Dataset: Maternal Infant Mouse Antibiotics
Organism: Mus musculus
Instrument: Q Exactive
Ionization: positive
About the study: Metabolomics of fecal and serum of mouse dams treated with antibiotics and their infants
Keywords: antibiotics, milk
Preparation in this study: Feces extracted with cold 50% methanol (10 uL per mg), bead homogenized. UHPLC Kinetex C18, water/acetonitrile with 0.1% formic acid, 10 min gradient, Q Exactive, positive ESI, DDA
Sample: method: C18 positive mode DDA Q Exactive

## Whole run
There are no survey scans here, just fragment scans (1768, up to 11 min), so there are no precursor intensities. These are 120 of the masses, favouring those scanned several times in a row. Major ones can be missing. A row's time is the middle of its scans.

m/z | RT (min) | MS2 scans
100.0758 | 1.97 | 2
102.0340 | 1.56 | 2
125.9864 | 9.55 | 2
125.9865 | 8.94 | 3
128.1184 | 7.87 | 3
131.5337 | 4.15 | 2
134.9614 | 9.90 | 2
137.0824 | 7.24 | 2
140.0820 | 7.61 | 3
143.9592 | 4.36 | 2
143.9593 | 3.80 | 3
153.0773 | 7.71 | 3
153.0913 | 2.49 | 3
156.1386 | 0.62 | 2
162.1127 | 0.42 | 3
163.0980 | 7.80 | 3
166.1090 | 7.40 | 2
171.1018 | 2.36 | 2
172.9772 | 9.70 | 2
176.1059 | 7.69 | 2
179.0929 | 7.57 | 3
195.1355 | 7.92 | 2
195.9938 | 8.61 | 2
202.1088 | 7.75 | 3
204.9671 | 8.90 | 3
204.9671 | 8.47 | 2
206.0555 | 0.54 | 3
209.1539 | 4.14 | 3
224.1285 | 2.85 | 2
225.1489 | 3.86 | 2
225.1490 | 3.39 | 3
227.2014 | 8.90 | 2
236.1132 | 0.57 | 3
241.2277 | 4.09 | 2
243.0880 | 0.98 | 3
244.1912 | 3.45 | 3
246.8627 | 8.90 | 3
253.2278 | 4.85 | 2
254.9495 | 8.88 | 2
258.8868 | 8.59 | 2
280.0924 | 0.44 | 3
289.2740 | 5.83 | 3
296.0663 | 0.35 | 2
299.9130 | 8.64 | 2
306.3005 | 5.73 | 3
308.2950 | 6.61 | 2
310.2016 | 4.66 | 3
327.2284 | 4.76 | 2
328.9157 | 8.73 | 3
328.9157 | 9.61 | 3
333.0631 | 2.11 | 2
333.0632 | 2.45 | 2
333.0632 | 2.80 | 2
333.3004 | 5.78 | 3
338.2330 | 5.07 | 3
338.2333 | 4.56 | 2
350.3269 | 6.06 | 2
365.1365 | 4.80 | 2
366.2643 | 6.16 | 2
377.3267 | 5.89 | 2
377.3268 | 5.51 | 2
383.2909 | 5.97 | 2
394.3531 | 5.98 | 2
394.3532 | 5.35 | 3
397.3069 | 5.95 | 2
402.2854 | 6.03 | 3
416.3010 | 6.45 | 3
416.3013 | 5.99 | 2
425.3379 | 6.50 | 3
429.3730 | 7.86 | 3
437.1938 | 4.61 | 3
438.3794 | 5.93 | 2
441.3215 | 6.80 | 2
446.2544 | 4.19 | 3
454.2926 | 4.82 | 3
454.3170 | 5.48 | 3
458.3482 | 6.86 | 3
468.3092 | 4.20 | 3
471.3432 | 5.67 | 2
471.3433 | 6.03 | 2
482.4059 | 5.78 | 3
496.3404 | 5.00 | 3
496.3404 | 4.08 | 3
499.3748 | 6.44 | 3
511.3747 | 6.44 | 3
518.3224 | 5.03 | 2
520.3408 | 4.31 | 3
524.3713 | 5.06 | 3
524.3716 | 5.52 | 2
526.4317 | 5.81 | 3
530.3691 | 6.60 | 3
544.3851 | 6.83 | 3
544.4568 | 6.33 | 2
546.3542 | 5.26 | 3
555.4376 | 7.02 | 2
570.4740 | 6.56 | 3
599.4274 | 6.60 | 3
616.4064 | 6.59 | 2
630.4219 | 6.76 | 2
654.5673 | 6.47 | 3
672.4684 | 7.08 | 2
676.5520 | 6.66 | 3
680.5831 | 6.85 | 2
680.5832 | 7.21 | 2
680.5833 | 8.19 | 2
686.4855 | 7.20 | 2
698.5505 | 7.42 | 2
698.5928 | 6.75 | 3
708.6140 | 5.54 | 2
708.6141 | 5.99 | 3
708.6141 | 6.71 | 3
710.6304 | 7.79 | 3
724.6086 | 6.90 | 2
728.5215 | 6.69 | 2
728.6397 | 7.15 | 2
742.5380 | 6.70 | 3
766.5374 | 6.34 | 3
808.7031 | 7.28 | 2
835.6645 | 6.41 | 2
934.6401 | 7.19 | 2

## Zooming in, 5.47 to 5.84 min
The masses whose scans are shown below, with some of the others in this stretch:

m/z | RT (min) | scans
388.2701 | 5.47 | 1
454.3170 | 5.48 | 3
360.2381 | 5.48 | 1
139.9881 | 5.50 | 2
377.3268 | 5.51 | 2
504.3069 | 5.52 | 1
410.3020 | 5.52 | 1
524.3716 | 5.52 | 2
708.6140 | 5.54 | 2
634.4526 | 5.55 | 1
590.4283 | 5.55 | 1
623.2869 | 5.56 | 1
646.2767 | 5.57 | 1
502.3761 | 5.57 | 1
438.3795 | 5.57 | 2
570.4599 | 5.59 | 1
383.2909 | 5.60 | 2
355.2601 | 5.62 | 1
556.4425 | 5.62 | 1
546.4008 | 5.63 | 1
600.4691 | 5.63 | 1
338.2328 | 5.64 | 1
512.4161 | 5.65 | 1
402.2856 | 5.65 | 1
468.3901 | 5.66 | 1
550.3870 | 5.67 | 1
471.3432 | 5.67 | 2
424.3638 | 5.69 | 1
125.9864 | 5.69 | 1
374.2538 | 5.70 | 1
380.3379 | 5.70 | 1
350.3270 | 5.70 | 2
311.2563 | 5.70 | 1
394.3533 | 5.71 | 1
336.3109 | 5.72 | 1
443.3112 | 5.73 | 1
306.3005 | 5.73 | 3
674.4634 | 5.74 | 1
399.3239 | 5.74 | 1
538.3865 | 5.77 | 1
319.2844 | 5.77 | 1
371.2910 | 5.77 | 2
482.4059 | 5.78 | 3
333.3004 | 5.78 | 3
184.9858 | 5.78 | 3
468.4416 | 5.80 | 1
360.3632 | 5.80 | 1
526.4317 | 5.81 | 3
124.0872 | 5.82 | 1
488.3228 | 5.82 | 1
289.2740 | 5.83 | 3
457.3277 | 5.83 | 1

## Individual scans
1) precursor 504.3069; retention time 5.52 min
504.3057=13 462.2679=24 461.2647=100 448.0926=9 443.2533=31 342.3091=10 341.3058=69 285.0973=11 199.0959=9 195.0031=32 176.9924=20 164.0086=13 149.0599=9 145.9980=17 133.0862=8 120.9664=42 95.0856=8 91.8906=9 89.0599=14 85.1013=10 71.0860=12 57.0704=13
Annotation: Likely the lipid LPE 18:0 (C23H48NO7P, [M+Na]+). This scan alone may not settle the call. (p = 0.77).
Peak formulas, by exact mass:
  m/z 57.0704 C4H9+
  m/z 71.0860 C5H11+
  m/z 85.1013 C6H13+
  m/z 89.0599 C4H9O2+
  m/z 95.0856 C7H11+
  m/z 133.0862 C6H13O3+
  m/z 145.9980 C2H6NNaO3P+
  m/z 149.0599 C9H9O2+
  m/z 164.0086 C2H8NNaO4P+
  m/z 176.9924 C3H7NaO5P+
  m/z 195.0031 C3H9NaO6P+
  m/z 199.0959 C10H15O4+
  m/z 341.3058 C21H41O3+ loss of C2H7NNaO4P
  m/z 443.2533 C21H41NaO6P+ loss of C2H7NO
  m/z 461.2647 C21H43NaO7P+ loss of C2H5N
  m/z 504.3057 C23H48NNaO7P+ precursor

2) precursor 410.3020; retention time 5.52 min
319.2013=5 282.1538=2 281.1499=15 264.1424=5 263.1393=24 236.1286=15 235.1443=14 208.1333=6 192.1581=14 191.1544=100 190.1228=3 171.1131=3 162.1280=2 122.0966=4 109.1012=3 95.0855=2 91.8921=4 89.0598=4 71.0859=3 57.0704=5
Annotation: C22H40N3O4+; most likely C22H36N2O4 as [M+NH4]+. No structure assigned. (p = 0.83).
Peak formulas, by exact mass:
  m/z 57.0704 C4H9+
  m/z 191.1544 C12H19N2+
  m/z 208.1333 C12H18NO2+
  m/z 235.1443 C13H19N2O2+ loss of C9H21NO2
  m/z 236.1286 C13H18NO3+ loss of C9H22N2O
  m/z 281.1499 C14H21N2O4+ loss of C8H19N

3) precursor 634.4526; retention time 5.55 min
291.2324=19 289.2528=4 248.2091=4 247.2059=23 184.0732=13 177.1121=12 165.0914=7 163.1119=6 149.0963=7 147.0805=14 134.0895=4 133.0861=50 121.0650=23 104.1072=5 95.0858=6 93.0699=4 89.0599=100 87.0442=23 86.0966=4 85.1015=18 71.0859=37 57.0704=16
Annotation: Ion formula C33H64NO10+; adduct and structure open. (p = 1.00).
Peak formulas, by exact mass:
  m/z 57.0704 C4H9+
  m/z 71.0859 C5H11+
  m/z 85.1015 C6H13+
  m/z 87.0442 C4H7O2+
  m/z 89.0599 C4H9O2+
  m/z 93.0699 C7H9+
  m/z 95.0858 C7H11+
  m/z 121.0650 C8H9O+
  m/z 133.0861 C6H13O3+
  m/z 147.0805 C10H11O+
  m/z 149.0963 C10H13O+
  m/z 163.1119 C11H15O+
  m/z 165.0914 C10H13O2+
  m/z 177.1121 C8H17O4+
  m/z 247.2059 C17H27O+
  m/z 291.2324 C19H31O2+

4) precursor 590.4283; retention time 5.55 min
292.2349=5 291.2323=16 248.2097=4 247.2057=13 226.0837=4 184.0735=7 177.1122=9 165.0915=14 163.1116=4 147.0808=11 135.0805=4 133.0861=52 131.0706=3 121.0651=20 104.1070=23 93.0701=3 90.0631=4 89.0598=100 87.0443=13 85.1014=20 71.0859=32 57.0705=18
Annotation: Ion formula C31H60NO9+; adduct and structure open. (p = 1.00). Likely class: Phenol ethers.
Peak formulas, by exact mass:
  m/z 57.0705 C4H9+
  m/z 71.0859 C5H11+
  m/z 85.1014 C6H13+
  m/z 87.0443 C4H7O2+
  m/z 121.0651 C8H9O+
  m/z 147.0808 C10H11O+
  m/z 165.0915 C10H13O2+
  m/z 247.2057 C17H27O+
  m/z 291.2323 C19H31O2+

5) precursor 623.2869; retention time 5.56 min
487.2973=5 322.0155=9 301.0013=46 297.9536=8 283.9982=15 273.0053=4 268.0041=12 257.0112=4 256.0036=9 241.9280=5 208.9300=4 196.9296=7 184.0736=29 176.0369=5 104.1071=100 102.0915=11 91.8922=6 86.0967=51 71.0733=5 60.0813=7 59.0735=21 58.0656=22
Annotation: Small ions: 104.1071 C5H14NO+, 102.0915 C5H12NO+, 86.0967 C5H12N+, 60.0813 C3H10N+, 58.0656 C3H8N+.

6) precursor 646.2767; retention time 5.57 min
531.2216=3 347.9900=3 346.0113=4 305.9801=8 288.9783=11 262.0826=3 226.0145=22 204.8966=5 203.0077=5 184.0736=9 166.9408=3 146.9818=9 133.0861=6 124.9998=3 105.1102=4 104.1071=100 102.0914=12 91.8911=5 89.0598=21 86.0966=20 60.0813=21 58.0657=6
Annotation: Small ions: 133.0861 C6H13O3+, 104.1071 C5H14NO+, 102.0914 C5H12NO+, 89.0598 C4H9O2+, 86.0966 C5H12N+, 60.0813 C3H10N+, 58.0657 C3H8N+.

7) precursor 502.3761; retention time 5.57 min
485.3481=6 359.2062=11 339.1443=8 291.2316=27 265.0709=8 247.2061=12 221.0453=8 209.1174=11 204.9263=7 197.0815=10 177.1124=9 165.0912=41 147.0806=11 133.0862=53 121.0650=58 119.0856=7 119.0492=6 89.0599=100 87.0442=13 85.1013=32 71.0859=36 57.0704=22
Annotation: C27H52NO7+; most likely C27H48O7 as [M+NH4]+. No structure assigned. (p = 0.95). Likely class: Benzene and substituted derivatives.
Possible structures for C27H48O7 [M+NH4]+ (probability):
  CCCCCCC(C)(C)c1ccc(OCCOCCOCCOCCOCCOCCO)cc1 0.21
  CCCCCCCCCc1ccc(OCCOCCOCCOCCOCCOCCO)cc1 0.14
  not listed 0.65
Peak formulas, by exact mass:
  m/z 57.0704 C4H9+
  m/z 71.0859 C5H11+
  m/z 85.1013 C6H13+
  m/z 87.0442 C4H7O2+
  m/z 119.0492 C8H7O+
  m/z 119.0856 C9H11+
  m/z 121.0650 C8H9O+
  m/z 147.0806 C10H11O+
  m/z 165.0912 C10H13O2+
  m/z 197.0815 C10H13O4+
  m/z 209.1174 C12H17O3+
  m/z 247.2061 C17H27O+
  m/z 359.2062 C18H31O7+ loss of C9H21N
  m/z 485.3481 C27H49O7+ loss of NH3

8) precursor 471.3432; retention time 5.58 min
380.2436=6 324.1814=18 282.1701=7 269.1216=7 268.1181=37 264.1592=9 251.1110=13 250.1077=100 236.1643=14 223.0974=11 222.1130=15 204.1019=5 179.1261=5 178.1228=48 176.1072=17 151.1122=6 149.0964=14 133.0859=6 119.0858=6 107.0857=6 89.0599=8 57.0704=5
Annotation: Ion formula probably C25H47N2O6+. (p = 0.50).
Peak formulas, by exact mass:
  m/z 57.0704 C4H9+
  m/z 107.0857 C8H11+
  m/z 119.0858 C9H11+
  m/z 149.0964 C10H13O+
  m/z 151.1122 C10H15O+
  m/z 176.1072 C11H14NO+
  m/z 178.1228 C11H16NO+
  m/z 204.1019 C12H14NO2+
  m/z 222.1130 C12H16NO3+
  m/z 223.0974 C12H15O4+
  m/z 236.1643 C14H22NO2+
  m/z 250.1077 C13H16NO4+
  m/z 282.1701 C15H24NO4+ loss of C10H23NO2

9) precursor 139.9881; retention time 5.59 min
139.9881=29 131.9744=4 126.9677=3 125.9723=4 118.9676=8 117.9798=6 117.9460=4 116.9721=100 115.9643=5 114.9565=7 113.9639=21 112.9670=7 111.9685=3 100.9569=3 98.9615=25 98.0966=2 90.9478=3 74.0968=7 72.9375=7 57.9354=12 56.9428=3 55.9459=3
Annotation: Likely inorganic or metal-containing ion. (p = 0.80)

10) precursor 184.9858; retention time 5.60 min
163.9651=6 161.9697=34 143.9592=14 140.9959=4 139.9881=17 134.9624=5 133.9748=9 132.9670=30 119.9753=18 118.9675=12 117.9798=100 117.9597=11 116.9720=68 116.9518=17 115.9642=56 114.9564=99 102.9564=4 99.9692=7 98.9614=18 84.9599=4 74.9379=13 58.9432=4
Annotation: Likely inorganic or metal-containing ion. (p = 0.80)

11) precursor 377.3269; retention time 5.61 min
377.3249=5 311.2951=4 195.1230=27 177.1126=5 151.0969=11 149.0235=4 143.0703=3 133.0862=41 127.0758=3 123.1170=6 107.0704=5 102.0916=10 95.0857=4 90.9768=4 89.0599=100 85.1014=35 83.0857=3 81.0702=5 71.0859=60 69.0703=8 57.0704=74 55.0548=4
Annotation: [M+H]+ of C21H44O5; a weak lead is 2-[2-[2-(2-tridecoxyethoxy)ethoxy]ethoxy]ethanol, CCCCCCCCCCCCCOCCOCCOCCOCCO or something close to it. (p = 0.57). Likely class: Organooxygen compounds.
Peak formulas, by exact mass:
  m/z 55.0548 C4H7+
  m/z 57.0704 C4H9+
  m/z 69.0703 C5H9+
  m/z 71.0859 C5H11+
  m/z 81.0702 C6H9+
  m/z 85.1014 C6H13+
  m/z 107.0704 C4H11O3+
  m/z 123.1170 C9H15+
  m/z 151.0969 C6H15O4+
  m/z 195.1230 C8H19O5+ loss of C13H26
  m/z 311.2951 C20H39O2+
  m/z 377.3249 C21H45O5+ precursor

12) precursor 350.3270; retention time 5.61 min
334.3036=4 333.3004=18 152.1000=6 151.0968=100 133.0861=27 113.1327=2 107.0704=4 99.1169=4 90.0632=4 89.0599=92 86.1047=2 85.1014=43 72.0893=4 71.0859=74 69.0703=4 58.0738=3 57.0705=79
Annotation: [M+NH4]+ of C19H40O4; a weak lead is 2-[2-(2-tridecoxyethoxy)ethoxy]ethanol, CCCCCCCCCCCCCOCCOCCOCCO or something close to it. (p = 0.59). Likely class: Organooxygen compounds.
Peak formulas, by exact mass:
  m/z 57.0705 C4H9+
  m/z 71.0859 C5H11+
  m/z 85.1014 C6H13+
  m/z 107.0704 C4H11O3+
  m/z 151.0968 C6H15O4+ loss of C13H29N
  m/z 333.3004 C19H41O4+ loss of NH3

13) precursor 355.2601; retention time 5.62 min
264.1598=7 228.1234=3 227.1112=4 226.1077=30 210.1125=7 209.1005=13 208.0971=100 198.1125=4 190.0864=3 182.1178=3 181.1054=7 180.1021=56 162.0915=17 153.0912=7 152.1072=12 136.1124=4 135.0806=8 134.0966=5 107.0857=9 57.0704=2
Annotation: C19H35N2O4+; most likely C19H31NO4 as [M+NH4]+. No structure assigned. (p = 0.89).
Peak formulas, by exact mass:
  m/z 107.0857 C8H11+
  m/z 134.0966 C9H12N+
  m/z 135.0806 C9H11O+
  m/z 152.1072 C9H14NO+
  m/z 153.0912 C9H13O2+
  m/z 162.0915 C10H12NO+
  m/z 180.1021 C10H14NO2+ loss of C9H21NO2
  m/z 198.1125 C10H16NO3+ loss of C9H19NO
  m/z 210.1125 C11H16NO3+ loss of C8H19NO
  m/z 226.1077 C11H16NO4+ loss of C8H19N

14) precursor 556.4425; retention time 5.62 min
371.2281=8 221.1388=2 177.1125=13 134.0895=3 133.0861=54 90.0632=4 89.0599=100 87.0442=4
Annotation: [M+NH4]+ of C28H58O9; probably Octaethylene glycol monododecyl ether, CCCCCCCCCCCCOCCOCCOCCOCCOCCOCCOCCOCCO or a near isomer. (p = 0.74). Likely class: Organooxygen compounds.
Peak formulas, by exact mass:
  m/z 89.0599 C4H9O2+
  m/z 133.0861 C6H13O3+
  m/z 177.1125 C8H17O4+
  m/z 371.2281 C16H35O9+ loss of C12H27N

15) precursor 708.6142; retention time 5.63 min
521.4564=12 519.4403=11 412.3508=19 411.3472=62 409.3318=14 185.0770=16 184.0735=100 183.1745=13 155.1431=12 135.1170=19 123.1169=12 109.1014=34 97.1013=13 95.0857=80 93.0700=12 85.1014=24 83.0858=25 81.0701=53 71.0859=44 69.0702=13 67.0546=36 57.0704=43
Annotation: Small ions: 155.1431 C10H19O+, 135.1170 C10H15+, 123.1169 C9H15+, 109.1014 C8H13+, 97.1013 C7H13+, 95.0857 C7H11+, 93.0700 C7H9+, 85.1014 C6H13+, 83.0858 C6H11+, 81.0701 C6H9+, 71.0859 C5H11+, 69.0702 C5H9+, 67.0546 C5H7+, 57.0704 C4H9+.

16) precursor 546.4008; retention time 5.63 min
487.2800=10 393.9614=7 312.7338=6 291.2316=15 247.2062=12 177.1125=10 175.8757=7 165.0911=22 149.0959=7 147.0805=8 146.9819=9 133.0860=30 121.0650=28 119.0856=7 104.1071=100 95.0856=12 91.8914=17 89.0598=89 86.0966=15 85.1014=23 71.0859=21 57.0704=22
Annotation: Ion formula probably C29H56NO8+. (p = 0.76).
Peak formulas, by exact mass:
  m/z 57.0704 C4H9+
  m/z 71.0859 C5H11+
  m/z 85.1014 C6H13+
  m/z 95.0856 C7H11+
  m/z 119.0856 C9H11+
  m/z 121.0650 C8H9O+
  m/z 147.0805 C10H11O+
  m/z 149.0959 C10H13O+
  m/z 165.0911 C10H13O2+
  m/z 247.2062 C17H27O+
  m/z 291.2316 C19H31O2+

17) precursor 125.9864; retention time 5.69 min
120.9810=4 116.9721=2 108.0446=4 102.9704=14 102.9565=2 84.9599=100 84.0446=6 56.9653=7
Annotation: Likely calcium adduct ion: CaC3H4NO2+. (p = 0.65)

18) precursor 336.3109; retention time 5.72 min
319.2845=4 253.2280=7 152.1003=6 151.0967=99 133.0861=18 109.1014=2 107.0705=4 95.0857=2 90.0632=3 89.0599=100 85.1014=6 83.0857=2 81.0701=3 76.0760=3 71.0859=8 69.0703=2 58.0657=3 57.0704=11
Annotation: [M+NH4]+ of C18H38O4; probably Triethylene Glycol Monododecyl Ether, CCCCCCCCCCCCOCCOCCOCCO or a near isomer. (p = 0.70). Likely class: Organooxygen compounds.
Peak formulas, by exact mass:
  m/z 57.0704 C4H9+
  m/z 71.0859 C5H11+
  m/z 85.1014 C6H13+
  m/z 107.0705 C4H11O3+
  m/z 151.0967 C6H15O4+ loss of C12H27N

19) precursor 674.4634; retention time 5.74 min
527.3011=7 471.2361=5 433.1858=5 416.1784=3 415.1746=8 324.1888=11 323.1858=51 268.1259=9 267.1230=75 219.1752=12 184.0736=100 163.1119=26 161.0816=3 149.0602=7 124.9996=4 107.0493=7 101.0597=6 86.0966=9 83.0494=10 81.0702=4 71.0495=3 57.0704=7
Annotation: Small ions: 163.1119 C11H15O+, 107.0493 C7H7O+, 101.0597 C5H9O2+, 86.0966 C5H12N+, 83.0494 C5H7O+.

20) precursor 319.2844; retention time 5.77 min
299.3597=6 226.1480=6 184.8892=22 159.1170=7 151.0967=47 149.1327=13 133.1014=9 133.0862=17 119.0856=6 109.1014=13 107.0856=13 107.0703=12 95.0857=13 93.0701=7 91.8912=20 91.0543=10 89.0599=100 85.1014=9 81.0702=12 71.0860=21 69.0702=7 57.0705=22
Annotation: Comes out with scan 18, and together they fit one molecule, C18H38O4, as [M+NH4]+ there and [M+H]+ here. The ion is then C18H39O4+.
Peak formulas, by exact mass:
  m/z 57.0705 C4H9+
  m/z 69.0702 C5H9+
  m/z 71.0860 C5H11+
  m/z 81.0702 C6H9+
  m/z 85.1014 C6H13+
  m/z 91.0543 C7H7+
  m/z 93.0701 C7H9+
  m/z 95.0857 C7H11+
  m/z 107.0703 C4H11O3+
  m/z 107.0856 C8H11+
  m/z 109.1014 C8H13+
  m/z 119.0856 C9H11+
  m/z 133.1014 C10H13+
  m/z 149.1327 C11H17+
  m/z 151.0967 C6H15O4+ loss of C12H24

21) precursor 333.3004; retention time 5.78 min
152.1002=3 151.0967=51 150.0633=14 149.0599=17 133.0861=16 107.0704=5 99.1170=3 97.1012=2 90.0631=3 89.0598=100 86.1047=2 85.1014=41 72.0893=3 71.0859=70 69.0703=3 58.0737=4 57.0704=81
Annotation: Elutes with scan 12, and the two masses fit one molecule, C19H40O4, as [M+NH4]+ there and [M+H]+ here. [M+H]+ of C19H40O4; a weak lead is 2-[2-(2-tridecoxyethoxy)ethoxy]ethanol, CCCCCCCCCCCCCOCCOCCOCCO or something close to it. (p = 0.65). Likely class: Organooxygen compounds.
Peak formulas, by exact mass:
  m/z 57.0704 C4H9+
  m/z 71.0859 C5H11+
  m/z 85.1014 C6H13+
  m/z 107.0704 C4H11O3+
  m/z 151.0967 C6H15O4+ loss of C13H26

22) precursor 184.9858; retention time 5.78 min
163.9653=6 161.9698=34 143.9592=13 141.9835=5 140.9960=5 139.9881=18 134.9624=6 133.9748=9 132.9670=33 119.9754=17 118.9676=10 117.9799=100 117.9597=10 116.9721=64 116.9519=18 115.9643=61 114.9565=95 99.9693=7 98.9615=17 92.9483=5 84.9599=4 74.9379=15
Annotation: Likely inorganic or metal-containing ion. (p = 0.80)

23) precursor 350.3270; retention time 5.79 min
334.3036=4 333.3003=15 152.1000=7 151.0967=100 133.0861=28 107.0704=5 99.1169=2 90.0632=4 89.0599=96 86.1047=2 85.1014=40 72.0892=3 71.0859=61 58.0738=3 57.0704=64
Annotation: [M+NH4]+ of C19H40O4; a weak lead is 2-[2-(2-tridecoxyethoxy)ethoxy]ethanol, CCCCCCCCCCCCCOCCOCCOCCO or something close to it. (p = 0.59). Likely class: Organooxygen compounds.
Peak formulas, by exact mass:
  m/z 57.0704 C4H9+
  m/z 71.0859 C5H11+
  m/z 85.1014 C6H13+
  m/z 107.0704 C4H11O3+
  m/z 151.0967 C6H15O4+ loss of C13H29N
  m/z 333.3003 C19H41O4+ loss of NH3

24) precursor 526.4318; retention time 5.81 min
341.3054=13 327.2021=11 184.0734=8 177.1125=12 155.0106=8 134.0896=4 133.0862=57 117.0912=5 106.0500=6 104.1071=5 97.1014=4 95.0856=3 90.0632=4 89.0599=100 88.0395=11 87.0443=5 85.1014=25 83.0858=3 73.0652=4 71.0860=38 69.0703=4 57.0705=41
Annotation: [M+NH4]+ of C27H56O8; a weak lead is CCCCCCCCCCCCCOCCOCCOCCOCCOCCOCCOCCO or something close to it. (p = 0.67). Likely class: Organooxygen compounds.
Peak formulas, by exact mass:
  m/z 57.0705 C4H9+
  m/z 69.0703 C5H9+
  m/z 71.0860 C5H11+
  m/z 73.0652 C4H9O+
  m/z 85.1014 C6H13+
  m/z 87.0443 C4H7O2+
  m/z 117.0912 C6H13O2+
  m/z 327.2021 C14H31O8+ loss of C13H29N

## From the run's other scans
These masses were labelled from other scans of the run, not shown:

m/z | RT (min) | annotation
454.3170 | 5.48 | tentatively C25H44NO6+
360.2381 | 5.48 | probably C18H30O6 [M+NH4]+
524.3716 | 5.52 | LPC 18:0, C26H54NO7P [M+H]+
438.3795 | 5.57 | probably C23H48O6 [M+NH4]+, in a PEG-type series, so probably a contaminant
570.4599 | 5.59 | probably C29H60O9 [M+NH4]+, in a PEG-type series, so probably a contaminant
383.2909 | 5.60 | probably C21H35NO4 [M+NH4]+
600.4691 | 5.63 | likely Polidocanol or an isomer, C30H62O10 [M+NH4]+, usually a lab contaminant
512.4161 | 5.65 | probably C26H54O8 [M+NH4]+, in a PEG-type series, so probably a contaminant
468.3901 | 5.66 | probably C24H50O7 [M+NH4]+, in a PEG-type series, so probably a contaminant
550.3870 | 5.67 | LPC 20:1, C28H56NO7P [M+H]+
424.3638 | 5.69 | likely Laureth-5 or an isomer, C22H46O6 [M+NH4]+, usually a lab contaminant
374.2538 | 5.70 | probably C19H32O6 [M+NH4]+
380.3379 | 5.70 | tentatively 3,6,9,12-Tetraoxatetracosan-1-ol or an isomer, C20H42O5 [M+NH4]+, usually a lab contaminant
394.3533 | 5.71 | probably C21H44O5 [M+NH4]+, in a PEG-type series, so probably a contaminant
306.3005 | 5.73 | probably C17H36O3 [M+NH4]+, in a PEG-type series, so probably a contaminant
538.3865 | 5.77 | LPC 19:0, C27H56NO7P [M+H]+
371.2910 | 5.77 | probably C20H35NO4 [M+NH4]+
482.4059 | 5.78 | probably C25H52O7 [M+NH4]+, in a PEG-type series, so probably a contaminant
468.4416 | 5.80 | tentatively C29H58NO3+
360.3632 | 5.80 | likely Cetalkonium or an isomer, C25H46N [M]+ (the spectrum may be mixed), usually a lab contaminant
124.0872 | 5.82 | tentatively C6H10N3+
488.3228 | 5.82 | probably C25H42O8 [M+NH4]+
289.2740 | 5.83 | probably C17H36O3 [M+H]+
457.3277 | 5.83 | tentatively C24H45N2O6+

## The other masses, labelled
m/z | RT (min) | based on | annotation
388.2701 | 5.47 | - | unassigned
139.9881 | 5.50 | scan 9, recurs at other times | probably an inorganic or metal-containing ion (perhaps background, or a peak's tail)
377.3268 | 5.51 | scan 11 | tentatively 2-[2-[2-(2-tridecoxyethoxy)ethoxy]ethoxy]ethanol or an isomer, C21H44O5 [M+H]+, usually a lab contaminant
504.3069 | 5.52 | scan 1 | likely LPE 18:0, C23H48NO7P [M+Na]+
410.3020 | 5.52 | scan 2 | probably C22H36N2O4 [M+NH4]+
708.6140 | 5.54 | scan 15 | unassigned
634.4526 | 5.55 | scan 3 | C33H64NO10+
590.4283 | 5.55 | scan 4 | C31H60NO9+
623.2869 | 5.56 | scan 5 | unassigned
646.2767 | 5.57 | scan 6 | unassigned
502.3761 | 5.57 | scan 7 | probably C27H48O7 [M+NH4]+
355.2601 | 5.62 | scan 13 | probably C19H31NO4 [M+NH4]+
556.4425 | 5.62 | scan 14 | likely Octaethylene glycol monododecyl ether or an isomer, C28H58O9 [M+NH4]+, usually a lab contaminant
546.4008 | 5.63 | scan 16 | tentatively C29H56NO8+
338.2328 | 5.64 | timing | probably [M+H]+ of the molecule that gives 355.2601 (C19H31NO4)
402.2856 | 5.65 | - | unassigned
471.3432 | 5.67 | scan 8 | tentatively C25H47N2O6+
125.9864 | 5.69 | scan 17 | probably a calcium adduct ion
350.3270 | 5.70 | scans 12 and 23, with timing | probably [M+NH4]+ of the molecule that gives 333.3004 (tentatively 2-[2-(2-tridecoxyethoxy)ethoxy]ethanol or an isomer), usually a lab contaminant
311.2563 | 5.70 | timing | probably [M+Na]+ of the molecule that gives 306.3005 (C17H36O3), in a PEG-type series, so probably a contaminant
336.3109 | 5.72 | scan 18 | likely Triethylene Glycol Monododecyl Ether or an isomer, C18H38O4 [M+NH4]+, usually a lab contaminant
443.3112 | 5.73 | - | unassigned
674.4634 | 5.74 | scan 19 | unassigned
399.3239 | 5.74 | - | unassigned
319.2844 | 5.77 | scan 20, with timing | probably [M+H]+ of the molecule that gives 336.3109 (likely Triethylene Glycol Monododecyl Ether or an isomer), usually a lab contaminant
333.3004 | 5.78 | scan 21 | tentatively 2-[2-(2-tridecoxyethoxy)ethoxy]ethanol or an isomer, C19H40O4 [M+H]+, usually a lab contaminant
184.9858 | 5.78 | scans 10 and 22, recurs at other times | probably an inorganic or metal-containing ion (perhaps background, or a peak's tail)
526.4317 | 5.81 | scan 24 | tentatively CCCCCCCCCCCCCOCCOCCOCCOCCOCCOCCOCCO or an isomer, C27H56O8 [M+NH4]+, usually a lab contaminant

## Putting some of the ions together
- At 5.62 min, 2 masses probably come from one molecule, C19H31NO4: 355.2601 [M+NH4]+ and 338.2328 [M+H]+.
- At 5.72 min, 2 masses probably come from one molecule, likely Triethylene Glycol Monododecyl Ether or an isomer (C18H38O4), usually a lab contaminant: 336.3109 [M+NH4]+ and 319.2844 [M+H]+.
- At 5.73 min, 2 masses probably come from one molecule, C17H36O3, in a PEG-type series, so probably a contaminant: 306.3005 [M+NH4]+ and 311.2563 [M+Na]+.
- At 5.78 min, 2 masses probably come from one molecule, tentatively 2-[2-(2-tridecoxyethoxy)ethoxy]ethanol or an isomer (C19H40O4), usually a lab contaminant: 333.3004 [M+H]+ and 350.3270 [M+NH4]+.